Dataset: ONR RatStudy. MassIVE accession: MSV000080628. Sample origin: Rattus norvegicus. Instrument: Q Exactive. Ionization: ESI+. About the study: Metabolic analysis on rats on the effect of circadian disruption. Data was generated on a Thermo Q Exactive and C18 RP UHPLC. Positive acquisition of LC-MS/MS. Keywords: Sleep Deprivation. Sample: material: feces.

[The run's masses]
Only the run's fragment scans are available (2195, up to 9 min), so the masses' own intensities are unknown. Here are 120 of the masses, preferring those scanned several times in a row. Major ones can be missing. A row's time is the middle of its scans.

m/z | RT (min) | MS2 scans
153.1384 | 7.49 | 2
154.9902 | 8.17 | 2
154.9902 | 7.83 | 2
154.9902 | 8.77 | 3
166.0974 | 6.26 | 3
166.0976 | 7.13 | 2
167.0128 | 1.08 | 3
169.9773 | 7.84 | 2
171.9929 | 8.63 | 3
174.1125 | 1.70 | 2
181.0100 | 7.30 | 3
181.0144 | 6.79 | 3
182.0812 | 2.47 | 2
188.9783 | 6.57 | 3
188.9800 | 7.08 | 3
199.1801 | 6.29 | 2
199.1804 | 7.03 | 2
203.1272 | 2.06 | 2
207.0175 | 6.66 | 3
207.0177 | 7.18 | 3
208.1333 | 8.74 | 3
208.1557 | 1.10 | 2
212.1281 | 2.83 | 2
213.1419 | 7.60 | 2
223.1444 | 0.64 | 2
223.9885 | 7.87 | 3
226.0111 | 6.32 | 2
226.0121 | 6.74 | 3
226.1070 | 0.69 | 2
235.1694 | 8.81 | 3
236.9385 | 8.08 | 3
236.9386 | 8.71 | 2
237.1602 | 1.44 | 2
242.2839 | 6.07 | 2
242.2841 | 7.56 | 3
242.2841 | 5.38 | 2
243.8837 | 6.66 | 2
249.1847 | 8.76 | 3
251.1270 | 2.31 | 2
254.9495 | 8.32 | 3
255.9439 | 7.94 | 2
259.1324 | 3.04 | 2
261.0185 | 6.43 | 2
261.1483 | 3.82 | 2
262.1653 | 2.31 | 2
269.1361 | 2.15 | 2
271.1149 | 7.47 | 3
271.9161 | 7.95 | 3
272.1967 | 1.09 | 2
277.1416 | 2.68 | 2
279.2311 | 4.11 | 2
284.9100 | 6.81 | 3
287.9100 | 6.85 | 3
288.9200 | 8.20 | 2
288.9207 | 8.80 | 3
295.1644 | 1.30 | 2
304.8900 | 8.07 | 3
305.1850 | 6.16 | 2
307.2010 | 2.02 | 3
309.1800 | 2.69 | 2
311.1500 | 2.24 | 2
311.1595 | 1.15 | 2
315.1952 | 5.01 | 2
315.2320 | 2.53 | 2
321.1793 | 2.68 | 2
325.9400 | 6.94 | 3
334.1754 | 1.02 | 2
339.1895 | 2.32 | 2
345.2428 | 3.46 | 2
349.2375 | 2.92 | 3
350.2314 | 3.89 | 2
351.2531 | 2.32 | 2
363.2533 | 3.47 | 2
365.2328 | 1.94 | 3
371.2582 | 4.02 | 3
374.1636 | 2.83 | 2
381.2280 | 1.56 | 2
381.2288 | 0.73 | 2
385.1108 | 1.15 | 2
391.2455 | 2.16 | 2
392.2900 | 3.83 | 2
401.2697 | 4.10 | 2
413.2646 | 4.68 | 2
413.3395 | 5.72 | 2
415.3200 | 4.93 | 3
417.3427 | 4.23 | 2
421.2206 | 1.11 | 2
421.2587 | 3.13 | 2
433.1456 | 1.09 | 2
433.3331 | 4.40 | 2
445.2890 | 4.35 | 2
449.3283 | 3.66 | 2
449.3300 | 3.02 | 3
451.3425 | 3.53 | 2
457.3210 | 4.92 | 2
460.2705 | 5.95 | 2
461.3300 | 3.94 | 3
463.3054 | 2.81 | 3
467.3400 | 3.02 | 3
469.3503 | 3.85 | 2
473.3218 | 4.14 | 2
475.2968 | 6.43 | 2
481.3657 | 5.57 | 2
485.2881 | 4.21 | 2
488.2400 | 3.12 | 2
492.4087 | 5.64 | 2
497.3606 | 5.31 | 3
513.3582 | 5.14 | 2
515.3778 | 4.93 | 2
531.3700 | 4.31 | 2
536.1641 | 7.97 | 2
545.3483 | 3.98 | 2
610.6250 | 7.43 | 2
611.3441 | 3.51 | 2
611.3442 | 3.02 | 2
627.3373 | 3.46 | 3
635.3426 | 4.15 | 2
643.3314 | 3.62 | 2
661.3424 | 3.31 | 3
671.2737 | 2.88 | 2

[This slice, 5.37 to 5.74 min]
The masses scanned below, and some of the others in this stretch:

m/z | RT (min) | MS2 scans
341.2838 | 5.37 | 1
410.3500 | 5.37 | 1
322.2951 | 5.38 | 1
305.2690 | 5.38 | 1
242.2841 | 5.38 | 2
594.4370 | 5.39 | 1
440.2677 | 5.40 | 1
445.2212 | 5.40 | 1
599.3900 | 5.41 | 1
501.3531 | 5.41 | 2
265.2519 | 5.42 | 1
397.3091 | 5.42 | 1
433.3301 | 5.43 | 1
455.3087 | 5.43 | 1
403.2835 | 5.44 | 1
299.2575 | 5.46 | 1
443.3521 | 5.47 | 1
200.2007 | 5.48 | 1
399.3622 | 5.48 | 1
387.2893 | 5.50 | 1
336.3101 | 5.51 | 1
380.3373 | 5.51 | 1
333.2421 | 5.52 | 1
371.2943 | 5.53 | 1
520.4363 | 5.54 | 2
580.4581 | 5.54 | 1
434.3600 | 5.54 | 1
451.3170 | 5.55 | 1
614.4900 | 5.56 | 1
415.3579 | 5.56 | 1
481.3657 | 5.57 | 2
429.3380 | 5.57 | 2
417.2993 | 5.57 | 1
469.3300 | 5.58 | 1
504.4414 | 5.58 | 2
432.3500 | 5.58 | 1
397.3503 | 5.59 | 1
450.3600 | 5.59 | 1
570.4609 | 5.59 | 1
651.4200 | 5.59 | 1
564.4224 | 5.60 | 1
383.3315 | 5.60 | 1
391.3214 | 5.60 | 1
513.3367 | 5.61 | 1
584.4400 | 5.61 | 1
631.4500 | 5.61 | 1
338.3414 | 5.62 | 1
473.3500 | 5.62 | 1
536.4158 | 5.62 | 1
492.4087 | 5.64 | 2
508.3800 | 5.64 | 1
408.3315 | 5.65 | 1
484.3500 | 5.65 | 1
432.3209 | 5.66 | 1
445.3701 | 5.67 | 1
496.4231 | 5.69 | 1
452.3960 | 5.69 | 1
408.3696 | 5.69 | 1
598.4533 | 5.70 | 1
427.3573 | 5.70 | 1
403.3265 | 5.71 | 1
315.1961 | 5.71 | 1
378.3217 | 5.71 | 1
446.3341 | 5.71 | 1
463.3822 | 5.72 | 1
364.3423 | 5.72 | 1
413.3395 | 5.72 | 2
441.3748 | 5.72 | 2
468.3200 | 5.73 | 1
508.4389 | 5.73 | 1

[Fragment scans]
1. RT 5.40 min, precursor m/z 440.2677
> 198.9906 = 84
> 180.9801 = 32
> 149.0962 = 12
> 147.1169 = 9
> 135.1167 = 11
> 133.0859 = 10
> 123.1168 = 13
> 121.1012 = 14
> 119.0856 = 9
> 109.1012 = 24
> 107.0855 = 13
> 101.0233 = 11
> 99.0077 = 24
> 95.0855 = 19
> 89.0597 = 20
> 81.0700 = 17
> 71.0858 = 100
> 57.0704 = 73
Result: C20H38O7S, [M+NH4]+: Docusate or an isomer (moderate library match). CCCCC(CC)COC(=O)CC(C(=O)OCC(CC)CCCC)S(=O)(=O)O.
Peaks: 57.0704 C4H9+; 71.0858 C5H11+; 99.0077 C4H3O3+; 101.0233 C4H5O3+; 180.9801 C4H5O6S+; 198.9906 C4H7O7S+

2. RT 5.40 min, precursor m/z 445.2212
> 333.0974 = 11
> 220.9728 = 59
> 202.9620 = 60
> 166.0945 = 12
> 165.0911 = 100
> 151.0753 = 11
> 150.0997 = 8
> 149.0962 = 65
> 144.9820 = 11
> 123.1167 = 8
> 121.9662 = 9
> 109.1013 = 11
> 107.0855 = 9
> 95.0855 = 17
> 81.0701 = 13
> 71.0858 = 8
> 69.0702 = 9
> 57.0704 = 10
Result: Comes out with scan 1, and together they fit one molecule, C20H38O7S, as [M+NH4]+ there and [M+Na]+ here. Tentatively Docusate, CCCCC(CC)COC(=O)CC(C(=O)OCC(CC)CCCC)S(=O)(=O)O (C20H38O7S, [M+Na]+). This ion alone may not settle the call. (p = 0.50).
Peaks: 57.0704 C4H9+; 69.0702 C5H9+; 71.0858 C5H11+; 81.0701 C6H9+; 95.0855 C7H11+; 107.0855 C8H11+; 109.1013 C8H13+; 123.1167 C9H15+; 149.0962 C10H13O+; 151.0753 C9H11O2+; 165.0911 C10H13O2+; 202.9620 C4H4NaO6S+; 220.9728 C4H6NaO7S+; 333.0974 C12H22NaO7S+

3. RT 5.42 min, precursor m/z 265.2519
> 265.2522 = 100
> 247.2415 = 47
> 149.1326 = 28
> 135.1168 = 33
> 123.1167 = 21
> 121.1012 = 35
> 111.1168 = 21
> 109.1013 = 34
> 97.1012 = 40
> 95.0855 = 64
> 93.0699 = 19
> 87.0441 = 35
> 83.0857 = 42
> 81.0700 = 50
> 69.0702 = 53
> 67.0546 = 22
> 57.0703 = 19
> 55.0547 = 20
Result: [M+H-H2O]+ of FA 18:1, C18H34O2; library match, given at the level the spectrum supports. Double-bond position and branching are not determined.
Peaks: 55.0547 C4H7+; 57.0703 C4H9+; 67.0546 C5H7+; 69.0702 C5H9+; 81.0700 C6H9+; 83.0857 C6H11+; 93.0699 C7H9+; 95.0855 C7H11+; 97.1012 C7H13+; 109.1013 C8H13+; 111.1168 C8H15+; 123.1167 C9H15+; 135.1168 C10H15+; 149.1326 C11H17+; 247.2415 C18H31+ (H2O lost); 265.2522 precursor

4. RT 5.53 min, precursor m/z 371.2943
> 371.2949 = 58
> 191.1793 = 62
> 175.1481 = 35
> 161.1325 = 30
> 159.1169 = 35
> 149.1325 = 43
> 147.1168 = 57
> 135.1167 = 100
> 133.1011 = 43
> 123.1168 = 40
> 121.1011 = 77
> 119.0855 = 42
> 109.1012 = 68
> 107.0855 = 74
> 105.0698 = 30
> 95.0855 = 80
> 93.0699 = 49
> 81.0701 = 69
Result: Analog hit: Trametenolic acid | CC(C)=CCCC(C(=O)O)C1CCC2(C)C3=C(CCC12C)C1(C)CCC(O)C(C)(C)C1CC3 | [M+H-H2O]+ | delta -68.0626 | -C5H8. That gives C25H39O2+. The scaffold is a hypothesis.
Peaks: 81.0701 C6H9+; 93.0699 C7H9+; 95.0855 C7H11+; 105.0698 C8H9+; 107.0855 C8H11+; 109.1012 C8H13+; 119.0855 C9H11+; 123.1168 C9H15+; 133.1011 C10H13+; 135.1167 C10H15+; 147.1168 C11H15+; 149.1325 C11H17+; 159.1169 C12H15+; 161.1325 C12H17+; 175.1481 C13H19+; 191.1793 C14H23+; 371.2949 precursor

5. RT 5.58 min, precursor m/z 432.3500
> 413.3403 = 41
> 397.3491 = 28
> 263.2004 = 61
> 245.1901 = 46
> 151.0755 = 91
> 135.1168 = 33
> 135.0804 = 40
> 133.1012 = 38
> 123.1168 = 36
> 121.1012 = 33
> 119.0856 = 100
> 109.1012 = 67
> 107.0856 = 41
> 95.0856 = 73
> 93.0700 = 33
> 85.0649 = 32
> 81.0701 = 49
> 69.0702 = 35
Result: By mass alone: 135.1168 C10H15+, 133.1012 C10H13+, 123.1168 C9H15+, 119.0856 C9H11+, 109.1012 C8H13+, 107.0856 C8H11+, 95.0856 C7H11+, 93.0700 C7H9+, 81.0701 C6H9+, 69.0702 C5H9+. Tentative formulas, best first: C27H46NO3+ 0.21.

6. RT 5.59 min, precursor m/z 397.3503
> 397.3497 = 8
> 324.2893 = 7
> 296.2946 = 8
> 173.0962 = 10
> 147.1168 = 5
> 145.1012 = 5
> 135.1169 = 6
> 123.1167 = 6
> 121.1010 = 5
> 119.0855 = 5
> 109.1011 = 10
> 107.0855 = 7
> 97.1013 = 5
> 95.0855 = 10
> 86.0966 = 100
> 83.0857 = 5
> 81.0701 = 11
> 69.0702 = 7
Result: By mass alone: 147.1168 C11H15+, 135.1169 C10H15+, 123.1167 C9H15+, 109.1011 C8H13+, 107.0855 C8H11+, 97.1013 C7H13+, 95.0855 C7H11+, 86.0966 C5H12N+, 81.0701 C6H9+, 69.0702 C5H9+.

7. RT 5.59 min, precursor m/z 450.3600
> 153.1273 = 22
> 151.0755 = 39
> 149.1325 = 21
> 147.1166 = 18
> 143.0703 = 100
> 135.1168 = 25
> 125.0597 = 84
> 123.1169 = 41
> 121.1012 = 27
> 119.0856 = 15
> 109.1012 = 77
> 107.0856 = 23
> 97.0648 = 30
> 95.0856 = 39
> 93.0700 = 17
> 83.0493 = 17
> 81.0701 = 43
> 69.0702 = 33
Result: Likely formula C27H44O4 ([M+NH4]+, ion C27H48NO4+). A better scan would help confirm this. (p = 0.73).
Peaks: 69.0702 C5H9+; 81.0701 C6H9+; 83.0493 C5H7O+; 93.0700 C7H9+; 95.0856 C7H11+; 97.0648 C6H9O+; 107.0856 C8H11+; 109.1012 C8H13+; 119.0856 C9H11+; 123.1169 C9H15+; 125.0597 C7H9O2+; 135.1168 C10H15+; 143.0703 C7H11O3+; 147.1166 C11H15+; 149.1325 C11H17+; 151.0755 C9H11O2+; 153.1273 C10H17O+

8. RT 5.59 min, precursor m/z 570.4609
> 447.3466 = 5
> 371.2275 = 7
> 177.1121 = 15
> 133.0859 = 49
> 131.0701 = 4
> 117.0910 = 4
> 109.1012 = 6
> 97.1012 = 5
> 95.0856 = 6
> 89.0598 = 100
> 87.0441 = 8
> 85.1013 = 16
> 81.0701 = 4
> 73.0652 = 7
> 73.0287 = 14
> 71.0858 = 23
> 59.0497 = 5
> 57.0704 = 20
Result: [M+NH4]+ of C29H60O9; a weak lead is CCCCCCCCCCCCCOCCOCCOCCOCCOCCOCCOCCOCCO or something close to it. (p = 0.52).
Peaks: 57.0704 C4H9+; 59.0497 C3H7O+; 71.0858 C5H11+; 73.0287 C3H5O2+; 73.0652 C4H9O+; 81.0701 C6H9+; 85.1013 C6H13+; 87.0441 C4H7O2+; 89.0598 C4H9O2+; 95.0856 C7H11+; 97.1012 C7H13+; 109.1012 C8H13+; 117.0910 C6H13O2+; 131.0701 C6H11O3+; 133.0859 C6H13O3+; 177.1121 C8H17O4+; 371.2275 C16H35O9+

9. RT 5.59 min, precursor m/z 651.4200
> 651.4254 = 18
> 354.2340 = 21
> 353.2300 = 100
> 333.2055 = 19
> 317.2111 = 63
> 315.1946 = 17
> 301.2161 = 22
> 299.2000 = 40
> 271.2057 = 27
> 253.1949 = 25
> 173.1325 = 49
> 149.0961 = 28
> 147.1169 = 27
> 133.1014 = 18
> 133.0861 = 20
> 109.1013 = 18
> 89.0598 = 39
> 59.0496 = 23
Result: By mass alone: 173.1325 C13H17+, 147.1169 C11H15+, 133.1014 C10H13+, 109.1013 C8H13+, 89.0598 C4H9O2+, 59.0496 C3H7O+.

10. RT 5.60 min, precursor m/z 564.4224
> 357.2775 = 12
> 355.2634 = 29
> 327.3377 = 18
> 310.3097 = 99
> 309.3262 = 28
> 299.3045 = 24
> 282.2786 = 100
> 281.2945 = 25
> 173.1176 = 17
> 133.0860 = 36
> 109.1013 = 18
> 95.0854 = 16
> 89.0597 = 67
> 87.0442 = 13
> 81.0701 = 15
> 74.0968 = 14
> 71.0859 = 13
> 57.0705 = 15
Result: By mass alone: 109.1013 C8H13+, 95.0854 C7H11+, 89.0597 C4H9O2+, 87.0442 C4H7O2+, 81.0701 C6H9+, 74.0968 C4H12N+, 71.0859 C5H11+, 57.0705 C4H9+. Tentative formulas, best first: C28H58N3O8+ 0.15.

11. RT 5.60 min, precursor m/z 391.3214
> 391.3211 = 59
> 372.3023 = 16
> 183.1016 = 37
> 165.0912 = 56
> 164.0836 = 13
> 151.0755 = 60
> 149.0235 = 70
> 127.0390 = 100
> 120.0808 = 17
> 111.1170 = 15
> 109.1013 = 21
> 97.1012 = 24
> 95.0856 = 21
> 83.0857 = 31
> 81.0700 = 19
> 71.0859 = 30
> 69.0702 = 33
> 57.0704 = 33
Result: By mass alone: 120.0808 C8H10N+, 111.1170 C8H15+, 109.1013 C8H13+, 97.1012 C7H13+, 95.0856 C7H11+, 83.0857 C6H11+, 81.0700 C6H9+, 71.0859 C5H11+, 69.0702 C5H9+, 57.0704 C4H9+.

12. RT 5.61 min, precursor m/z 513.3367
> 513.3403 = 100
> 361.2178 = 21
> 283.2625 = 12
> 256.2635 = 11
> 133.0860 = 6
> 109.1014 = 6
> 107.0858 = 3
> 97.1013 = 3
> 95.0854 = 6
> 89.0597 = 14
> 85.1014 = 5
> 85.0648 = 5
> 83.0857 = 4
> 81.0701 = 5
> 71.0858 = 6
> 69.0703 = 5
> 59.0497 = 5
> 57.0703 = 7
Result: By mass alone: 109.1014 C8H13+, 107.0858 C8H11+, 97.1013 C7H13+, 95.0854 C7H11+, 89.0597 C4H9O2+, 85.1014 C6H13+, 83.0857 C6H11+, 81.0701 C6H9+, 71.0858 C5H11+, 69.0703 C5H9+, 59.0497 C3H7O+, 57.0703 C4H9+.

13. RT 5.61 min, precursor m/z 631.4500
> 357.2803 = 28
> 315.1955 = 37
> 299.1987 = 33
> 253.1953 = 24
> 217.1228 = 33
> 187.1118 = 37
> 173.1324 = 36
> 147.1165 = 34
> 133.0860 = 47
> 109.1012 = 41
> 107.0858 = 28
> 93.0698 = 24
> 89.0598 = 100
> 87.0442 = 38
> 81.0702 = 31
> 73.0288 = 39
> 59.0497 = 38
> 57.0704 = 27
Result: Best ion formula, uncertain: C36H64NaO7+. This ion alone may not settle the call. (p = 0.64).
Peaks: 57.0704 C4H9+; 59.0497 C3H7O+; 73.0288 C3H5O2+; 81.0702 C6H9+; 87.0442 C4H7O2+; 93.0698 C7H9+; 107.0858 C8H11+; 109.1012 C8H13+; 147.1165 C11H15+; 173.1324 C13H17+; 187.1118 C13H15O+; 217.1228 C14H17O2+; 253.1953 C19H25+; 315.1955 C20H27O3+; 357.2803 C24H37O2+

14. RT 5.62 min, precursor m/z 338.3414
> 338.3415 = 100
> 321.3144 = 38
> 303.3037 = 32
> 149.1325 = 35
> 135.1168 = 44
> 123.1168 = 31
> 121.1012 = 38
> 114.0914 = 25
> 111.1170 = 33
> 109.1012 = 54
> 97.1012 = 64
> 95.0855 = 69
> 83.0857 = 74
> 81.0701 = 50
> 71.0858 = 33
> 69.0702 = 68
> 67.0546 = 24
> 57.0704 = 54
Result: Likely formula C22H43NO ([M+H]+, ion C22H44NO+). (p = 0.94). Likely class: Fatty Acyls.
Peaks: 57.0704 C4H9+; 67.0546 C5H7+; 69.0702 C5H9+; 71.0858 C5H11+; 81.0701 C6H9+; 83.0857 C6H11+; 95.0855 C7H11+; 97.1012 C7H13+; 109.1012 C8H13+; 111.1170 C8H15+; 114.0914 C6H12NO+; 123.1168 C9H15+; 135.1168 C10H15+; 149.1325 C11H17+; 303.3037 C22H39+ (H2O + NH3 lost); 321.3144 C22H41O+ (NH3 lost); 338.3415 precursor

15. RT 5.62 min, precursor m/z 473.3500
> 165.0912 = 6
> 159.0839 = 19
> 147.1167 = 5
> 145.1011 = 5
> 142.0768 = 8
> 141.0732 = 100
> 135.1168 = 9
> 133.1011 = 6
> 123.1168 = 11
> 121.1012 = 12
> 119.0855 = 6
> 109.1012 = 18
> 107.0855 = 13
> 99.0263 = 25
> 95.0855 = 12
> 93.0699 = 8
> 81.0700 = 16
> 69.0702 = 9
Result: By mass alone: 147.1167 C11H15+, 145.1011 C11H13+, 135.1168 C10H15+, 133.1011 C10H13+, 123.1168 C9H15+, 119.0855 C9H11+, 109.1012 C8H13+, 107.0855 C8H11+, 95.0855 C7H11+, 93.0699 C7H9+, 81.0700 C6H9+, 69.0702 C5H9+.

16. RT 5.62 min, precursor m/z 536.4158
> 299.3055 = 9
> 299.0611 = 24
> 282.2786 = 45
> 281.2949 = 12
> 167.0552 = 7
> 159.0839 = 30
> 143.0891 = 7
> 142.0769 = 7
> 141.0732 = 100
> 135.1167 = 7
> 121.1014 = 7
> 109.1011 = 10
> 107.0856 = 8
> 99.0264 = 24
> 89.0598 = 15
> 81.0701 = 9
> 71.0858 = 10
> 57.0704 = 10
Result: Best ion formula, uncertain: C28H58NO8+. This ion alone may not settle the call. Much of the strong signal is not assigned to this ion.

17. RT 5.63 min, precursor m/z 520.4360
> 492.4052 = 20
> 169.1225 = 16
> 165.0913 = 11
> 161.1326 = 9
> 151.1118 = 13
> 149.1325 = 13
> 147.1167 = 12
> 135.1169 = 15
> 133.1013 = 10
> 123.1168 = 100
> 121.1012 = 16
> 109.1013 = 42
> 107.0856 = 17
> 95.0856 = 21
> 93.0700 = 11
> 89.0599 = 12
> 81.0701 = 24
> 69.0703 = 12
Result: Likely formula C32H54O4 ([M+NH4]+, ion C32H58NO4+). (p = 0.74).
Peaks: 69.0703 C5H9+; 81.0701 C6H9+; 93.0700 C7H9+; 95.0856 C7H11+; 107.0856 C8H11+; 109.1013 C8H13+; 123.1168 C9H15+; 133.1013 C10H13+; 135.1169 C10H15+; 147.1167 C11H15+; 149.1325 C11H17+; 151.1118 C10H15O+; 161.1326 C12H17+; 165.0913 C10H13O2+; 169.1225 C10H17O2+; 492.4052 C30H54NO4+ (C2H4 lost)

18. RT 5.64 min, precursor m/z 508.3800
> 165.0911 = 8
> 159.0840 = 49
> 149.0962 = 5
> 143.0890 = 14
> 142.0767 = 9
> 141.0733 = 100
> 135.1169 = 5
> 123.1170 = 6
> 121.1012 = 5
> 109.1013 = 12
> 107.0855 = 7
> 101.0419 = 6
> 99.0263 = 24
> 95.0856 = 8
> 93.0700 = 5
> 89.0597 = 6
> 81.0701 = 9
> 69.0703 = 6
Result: By mass alone: 135.1169 C10H15+, 123.1170 C9H15+, 109.1013 C8H13+, 107.0855 C8H11+, 95.0856 C7H11+, 89.0597 C4H9O2+, 81.0701 C6H9+, 69.0703 C5H9+. Tentative formulas, best first: C30H54NO3S+ 0.11.

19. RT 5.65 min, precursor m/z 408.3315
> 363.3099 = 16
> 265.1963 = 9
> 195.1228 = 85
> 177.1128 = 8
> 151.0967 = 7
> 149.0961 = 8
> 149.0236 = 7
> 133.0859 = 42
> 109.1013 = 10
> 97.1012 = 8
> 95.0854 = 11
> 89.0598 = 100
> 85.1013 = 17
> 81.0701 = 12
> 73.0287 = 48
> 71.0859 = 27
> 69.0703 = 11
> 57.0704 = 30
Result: [M+NH4]+ of C21H42O6; a weak lead is 2-[2-[2-(2-dodecoxyethoxy)ethoxy]ethoxy]ethyl formate, CCCCCCCCCCCCOCCOCCOCCOCCOC=O or something close to it. (p = 0.68). Likely class: Carboxylic acids and derivatives.
Peaks: 57.0704 C4H9+; 69.0703 C5H9+; 71.0859 C5H11+; 73.0287 C3H5O2+; 81.0701 C6H9+; 85.1013 C6H13+; 95.0854 C7H11+; 97.1012 C7H13+; 109.1013 C8H13+; 149.0961 C10H13O+; 151.0967 C6H15O4+; 195.1228 C8H19O5+; 363.3099 C20H43O5+ (CH3NO lost)

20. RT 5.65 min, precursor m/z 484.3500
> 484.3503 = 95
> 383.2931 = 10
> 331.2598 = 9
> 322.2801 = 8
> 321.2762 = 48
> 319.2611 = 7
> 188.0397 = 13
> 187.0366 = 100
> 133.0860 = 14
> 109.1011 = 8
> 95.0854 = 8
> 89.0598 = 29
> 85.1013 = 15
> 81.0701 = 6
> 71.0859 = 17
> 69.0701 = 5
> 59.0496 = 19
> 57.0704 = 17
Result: By mass alone: 109.1011 C8H13+, 95.0854 C7H11+, 89.0598 C4H9O2+, 85.1013 C6H13+, 81.0701 C6H9+, 71.0859 C5H11+, 69.0701 C5H9+, 59.0496 C3H7O+, 57.0704 C4H9+.

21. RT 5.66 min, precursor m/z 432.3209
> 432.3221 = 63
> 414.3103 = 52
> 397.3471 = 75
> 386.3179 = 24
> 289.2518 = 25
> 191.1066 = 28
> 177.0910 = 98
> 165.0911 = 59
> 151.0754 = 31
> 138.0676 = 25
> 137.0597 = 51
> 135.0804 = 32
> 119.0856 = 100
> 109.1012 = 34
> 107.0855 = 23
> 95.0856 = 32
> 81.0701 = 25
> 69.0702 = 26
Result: Precursor loses H2O to 414.3103. By mass alone: 119.0856 C9H11+, 109.1012 C8H13+, 107.0855 C8H11+, 95.0856 C7H11+, 81.0701 C6H9+, 69.0702 C5H9+.

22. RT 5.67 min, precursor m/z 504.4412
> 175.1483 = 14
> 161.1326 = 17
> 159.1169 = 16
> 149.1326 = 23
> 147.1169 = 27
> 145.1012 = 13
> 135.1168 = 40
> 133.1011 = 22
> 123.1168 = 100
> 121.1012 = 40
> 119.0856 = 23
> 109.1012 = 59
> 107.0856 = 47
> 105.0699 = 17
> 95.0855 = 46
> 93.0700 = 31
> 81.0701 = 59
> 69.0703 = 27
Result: Likely formula C32H54O3 ([M+NH4]+, ion C32H58NO3+). (p = 0.81).
Peaks: 69.0703 C5H9+; 81.0701 C6H9+; 93.0700 C7H9+; 95.0855 C7H11+; 105.0699 C8H9+; 107.0856 C8H11+; 109.1012 C8H13+; 119.0856 C9H11+; 123.1168 C9H15+; 133.1011 C10H13+; 135.1168 C10H15+; 145.1012 C11H13+; 147.1169 C11H15+; 149.1326 C11H17+; 159.1169 C12H15+; 161.1326 C12H17+; 175.1483 C13H19+

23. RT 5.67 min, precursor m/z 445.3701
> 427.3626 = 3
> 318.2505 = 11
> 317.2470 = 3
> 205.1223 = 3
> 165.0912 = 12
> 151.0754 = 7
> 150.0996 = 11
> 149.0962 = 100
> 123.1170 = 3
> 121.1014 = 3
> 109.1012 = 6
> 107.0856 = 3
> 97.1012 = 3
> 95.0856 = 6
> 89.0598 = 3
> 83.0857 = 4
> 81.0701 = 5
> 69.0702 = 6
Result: Best ion formula, uncertain: C29H49O3+. A better scan would help confirm this. (p = 0.75).
Candidates for C29H48O3 [M+H]+, with the chance of each: Cc1c(C)c2c(c(C)c1O)CC(=O)C(C)(CCCC(C)CCCC(C)CCCC(C)C)O2, p=12%; Cc1c(C)c2c(c(C)c1O)CCC(C)(CCCC(C)CCCC(C)CCCC1(C)CO1)O2 (in silico), p=4%; not listed, p=84%
Peaks: 69.0702 C5H9+; 81.0701 C6H9+; 83.0857 C6H11+; 95.0856 C7H11+; 109.1012 C8H13+; 149.0962 C10H13O+; 151.0754 C9H11O2+; 165.0912 C10H13O2+

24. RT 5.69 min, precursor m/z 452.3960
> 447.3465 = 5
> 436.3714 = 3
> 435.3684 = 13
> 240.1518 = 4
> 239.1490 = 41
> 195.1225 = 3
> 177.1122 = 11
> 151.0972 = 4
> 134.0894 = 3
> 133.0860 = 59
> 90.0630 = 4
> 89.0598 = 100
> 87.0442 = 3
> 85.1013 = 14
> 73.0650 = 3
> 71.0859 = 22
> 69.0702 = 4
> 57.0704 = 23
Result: [M+NH4]+ of C24H50O6; probably CCCCCCCCCCCCCCOCCOCCOCCOCCOCCO or a near isomer. (p = 0.73).
Peaks: 57.0704 C4H9+; 71.0859 C5H11+; 85.1013 C6H13+; 151.0972 C6H15O4+; 239.1490 C10H23O6+; 435.3684 C24H51O6+ (NH3 lost)

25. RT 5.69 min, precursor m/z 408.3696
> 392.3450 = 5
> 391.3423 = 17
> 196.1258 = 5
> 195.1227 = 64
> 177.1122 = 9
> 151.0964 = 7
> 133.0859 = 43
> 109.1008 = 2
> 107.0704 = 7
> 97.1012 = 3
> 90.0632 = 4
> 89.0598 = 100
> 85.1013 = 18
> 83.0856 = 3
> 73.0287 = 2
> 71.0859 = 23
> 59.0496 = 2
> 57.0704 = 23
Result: [M+NH4]+ of C22H46O5; a weak lead is 2-[2-[2-(2-tetradecoxyethoxy)ethoxy]ethoxy]ethanol, CCCCCCCCCCCCCCOCCOCCOCCOCCO or something close to it. (p = 0.62).
Peaks: 57.0704 C4H9+; 71.0859 C5H11+; 85.1013 C6H13+; 107.0704 C4H11O3+; 151.0964 C6H15O4+; 195.1227 C8H19O5+; 391.3423 C22H47O5+ (NH3 lost)

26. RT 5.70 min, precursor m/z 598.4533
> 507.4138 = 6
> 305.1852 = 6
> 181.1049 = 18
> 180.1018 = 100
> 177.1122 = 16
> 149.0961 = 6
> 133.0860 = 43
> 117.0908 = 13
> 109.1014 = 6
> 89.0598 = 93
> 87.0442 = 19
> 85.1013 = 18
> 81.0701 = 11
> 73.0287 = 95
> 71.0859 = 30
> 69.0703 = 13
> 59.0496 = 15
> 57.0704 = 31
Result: Ion formula C30H64NO10+; adduct and structure open. A better scan would help confirm this. (p = 0.96).
Peaks: 57.0704 C4H9+; 59.0496 C3H7O+; 69.0703 C5H9+; 71.0859 C5H11+; 73.0287 C3H5O2+; 81.0701 C6H9+; 85.1013 C6H13+; 87.0442 C4H7O2+; 89.0598 C4H9O2+; 109.1014 C8H13+; 117.0908 C6H13O2+; 133.0860 C6H13O3+; 149.0961 C10H13O+; 177.1122 C8H17O4+; 180.1018 C10H14NO2+

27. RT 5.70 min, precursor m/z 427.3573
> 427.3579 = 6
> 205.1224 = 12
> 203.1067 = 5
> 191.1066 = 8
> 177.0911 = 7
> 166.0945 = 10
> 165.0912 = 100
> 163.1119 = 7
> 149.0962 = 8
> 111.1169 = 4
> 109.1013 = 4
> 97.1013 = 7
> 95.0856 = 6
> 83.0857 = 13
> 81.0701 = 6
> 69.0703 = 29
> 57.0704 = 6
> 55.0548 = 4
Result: Likely formula C29H46O2 ([M+H]+, ion C29H47O2+). (p = 0.84).
Candidates for C29H46O2 [M+H]+, with the chance of each: CC(C)=CCCC(C)=CCCC(C)CCCC1(C)CCc2c(C)c(O)c(C)c(C)c2O1, p=49%; not listed, p=51%
Peaks: 55.0548 C4H7+; 57.0704 C4H9+; 69.0703 C5H9+; 81.0701 C6H9+; 83.0857 C6H11+; 95.0856 C7H11+; 97.1013 C7H13+; 111.1169 C8H15+; 149.0962 C10H13O+; 163.1119 C11H15O+; 165.0912 C10H13O2+; 177.0911 C11H13O2+; 191.1066 C12H15O2+; 203.1067 C13H15O2+; 205.1224 C13H17O2+; 427.3579 precursor

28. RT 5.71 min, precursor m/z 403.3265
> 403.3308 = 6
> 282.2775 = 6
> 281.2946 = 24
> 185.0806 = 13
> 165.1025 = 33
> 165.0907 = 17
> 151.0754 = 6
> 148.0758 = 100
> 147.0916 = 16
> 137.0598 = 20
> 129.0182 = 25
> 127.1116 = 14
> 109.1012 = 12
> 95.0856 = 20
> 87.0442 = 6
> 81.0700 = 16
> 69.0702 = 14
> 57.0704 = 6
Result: By mass alone: 147.0916 C9H11N2+, 109.1012 C8H13+, 95.0856 C7H11+, 87.0442 C4H7O2+, 81.0700 C6H9+, 69.0702 C5H9+, 57.0704 C4H9+.

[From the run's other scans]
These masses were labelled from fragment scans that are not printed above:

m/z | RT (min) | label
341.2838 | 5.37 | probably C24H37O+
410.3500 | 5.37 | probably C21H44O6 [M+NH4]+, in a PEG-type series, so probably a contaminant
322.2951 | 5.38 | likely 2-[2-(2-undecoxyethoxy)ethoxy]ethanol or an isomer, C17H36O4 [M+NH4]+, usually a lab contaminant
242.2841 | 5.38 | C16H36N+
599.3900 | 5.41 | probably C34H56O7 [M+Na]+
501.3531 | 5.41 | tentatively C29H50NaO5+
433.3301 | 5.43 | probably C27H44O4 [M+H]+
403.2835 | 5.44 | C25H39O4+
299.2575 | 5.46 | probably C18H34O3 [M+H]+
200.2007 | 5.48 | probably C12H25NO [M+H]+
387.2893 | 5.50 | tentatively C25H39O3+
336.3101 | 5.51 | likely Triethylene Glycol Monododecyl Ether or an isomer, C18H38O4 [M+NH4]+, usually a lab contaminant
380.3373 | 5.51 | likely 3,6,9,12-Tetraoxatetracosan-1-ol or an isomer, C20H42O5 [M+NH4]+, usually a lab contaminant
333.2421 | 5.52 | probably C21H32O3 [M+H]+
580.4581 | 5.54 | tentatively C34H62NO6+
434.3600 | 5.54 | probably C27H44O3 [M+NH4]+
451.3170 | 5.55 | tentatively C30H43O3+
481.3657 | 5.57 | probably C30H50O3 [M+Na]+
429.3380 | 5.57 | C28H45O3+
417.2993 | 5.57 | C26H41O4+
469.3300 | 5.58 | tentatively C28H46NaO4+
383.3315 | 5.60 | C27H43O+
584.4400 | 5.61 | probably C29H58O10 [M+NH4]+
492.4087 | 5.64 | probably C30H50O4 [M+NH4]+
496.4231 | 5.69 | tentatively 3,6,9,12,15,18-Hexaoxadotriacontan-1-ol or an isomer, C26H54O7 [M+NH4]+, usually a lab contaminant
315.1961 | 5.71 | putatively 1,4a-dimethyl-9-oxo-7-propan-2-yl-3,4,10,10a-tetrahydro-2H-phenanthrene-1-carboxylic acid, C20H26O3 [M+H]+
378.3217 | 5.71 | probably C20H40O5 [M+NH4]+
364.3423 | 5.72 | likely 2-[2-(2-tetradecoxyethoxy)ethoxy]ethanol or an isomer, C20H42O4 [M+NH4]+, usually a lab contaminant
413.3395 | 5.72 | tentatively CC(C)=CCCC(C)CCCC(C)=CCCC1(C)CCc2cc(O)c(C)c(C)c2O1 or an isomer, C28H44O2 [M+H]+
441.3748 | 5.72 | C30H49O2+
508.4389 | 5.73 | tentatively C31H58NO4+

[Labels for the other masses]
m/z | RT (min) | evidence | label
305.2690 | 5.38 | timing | probably [M+H]+ of the molecule that gives 322.2951 (likely 2-[2-(2-undecoxyethoxy)ethoxy]ethanol or an isomer), usually a lab contaminant
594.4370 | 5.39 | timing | probably [M+NH4]+ of the molecule that gives 599.3900 (C34H56O7)
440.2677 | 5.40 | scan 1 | tentatively Docusate or an isomer, C20H38O7S [M+NH4]+, usually a lab contaminant
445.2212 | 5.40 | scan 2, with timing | probably [M+Na]+ of the molecule that gives 440.2677 (tentatively Docusate or an isomer), usually a lab contaminant
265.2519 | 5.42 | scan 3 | putatively FA 18:1, C18H34O2 [M+H-H2O]+
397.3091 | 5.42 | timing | probably [M+H-2H2O]+ of the molecule that gives 433.3301 (C27H44O4)
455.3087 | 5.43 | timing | probably [M+Na]+ of the molecule that gives 433.3301 (C27H44O4)
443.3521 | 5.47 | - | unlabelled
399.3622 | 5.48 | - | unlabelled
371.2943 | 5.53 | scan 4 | C25H39O2+
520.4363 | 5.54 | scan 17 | probably C32H54O4 [M+NH4]+
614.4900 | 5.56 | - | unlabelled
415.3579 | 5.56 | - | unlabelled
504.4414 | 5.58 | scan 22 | probably C32H54O3 [M+NH4]+
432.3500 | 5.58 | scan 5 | unlabelled
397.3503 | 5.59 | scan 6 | unlabelled
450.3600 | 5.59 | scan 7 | probably C27H44O4 [M+NH4]+
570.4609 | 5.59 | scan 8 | tentatively CCCCCCCCCCCCCOCCOCCOCCOCCOCCOCCOCCOCCO or an isomer, C29H60O9 [M+NH4]+, usually a lab contaminant
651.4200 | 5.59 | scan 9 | unlabelled
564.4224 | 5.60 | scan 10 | unlabelled
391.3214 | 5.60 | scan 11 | unlabelled
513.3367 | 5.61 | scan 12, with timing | probably [M+K]+ of the molecule that gives 492.4087 (C30H50O4)
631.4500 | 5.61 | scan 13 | tentatively C36H64NaO7+
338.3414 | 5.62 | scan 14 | probably C22H43NO [M+H]+
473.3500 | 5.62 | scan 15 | unlabelled
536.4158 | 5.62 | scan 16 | tentatively C28H58NO8+ (the spectrum may be mixed)
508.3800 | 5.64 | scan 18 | unlabelled
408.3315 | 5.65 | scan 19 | tentatively 2-[2-[2-(2-dodecoxyethoxy)ethoxy]ethoxy]ethyl formate or an isomer, C21H42O6 [M+NH4]+, usually a lab contaminant
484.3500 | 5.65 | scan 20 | unlabelled
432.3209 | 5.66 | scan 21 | unlabelled
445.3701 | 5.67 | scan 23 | tentatively C29H49O3+
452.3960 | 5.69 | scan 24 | likely CCCCCCCCCCCCCCOCCOCCOCCOCCOCCO or an isomer, C24H50O6 [M+NH4]+, usually a lab contaminant
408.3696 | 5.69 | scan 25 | tentatively 2-[2-[2-(2-tetradecoxyethoxy)ethoxy]ethoxy]ethanol or an isomer, C22H46O5 [M+NH4]+, usually a lab contaminant
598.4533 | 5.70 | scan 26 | probably C30H64NO10+
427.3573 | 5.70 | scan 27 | probably C29H46O2 [M+H]+
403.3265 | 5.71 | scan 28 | unlabelled
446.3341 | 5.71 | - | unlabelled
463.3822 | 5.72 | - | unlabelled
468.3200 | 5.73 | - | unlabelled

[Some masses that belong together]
- At 5.38 min, 2 masses probably come from one molecule, likely 2-[2-(2-undecoxyethoxy)ethoxy]ethanol or an isomer (C17H36O4), usually a lab contaminant: 322.2951 [M+NH4]+ and 305.2690 [M+H]+.
- At 5.40 min, 2 masses probably come from one molecule, tentatively Docusate or an isomer (C20H38O7S), usually a lab contaminant: 440.2677 [M+NH4]+ and 445.2212 [M+Na]+.
- At 5.41 min, 2 masses probably come from one molecule, C34H56O7: 599.3900 [M+Na]+ and 594.4370 [M+NH4]+.
- At 5.43 min, 3 masses probably come from one molecule, C27H44O4: 433.3301 [M+H]+, 455.3087 [M+Na]+ and 397.3091 [M+H-2H2O]+.
- At 5.64 min, 2 masses probably come from one molecule, C30H50O4: 492.4087 [M+NH4]+ and 513.3367 [M+K]+.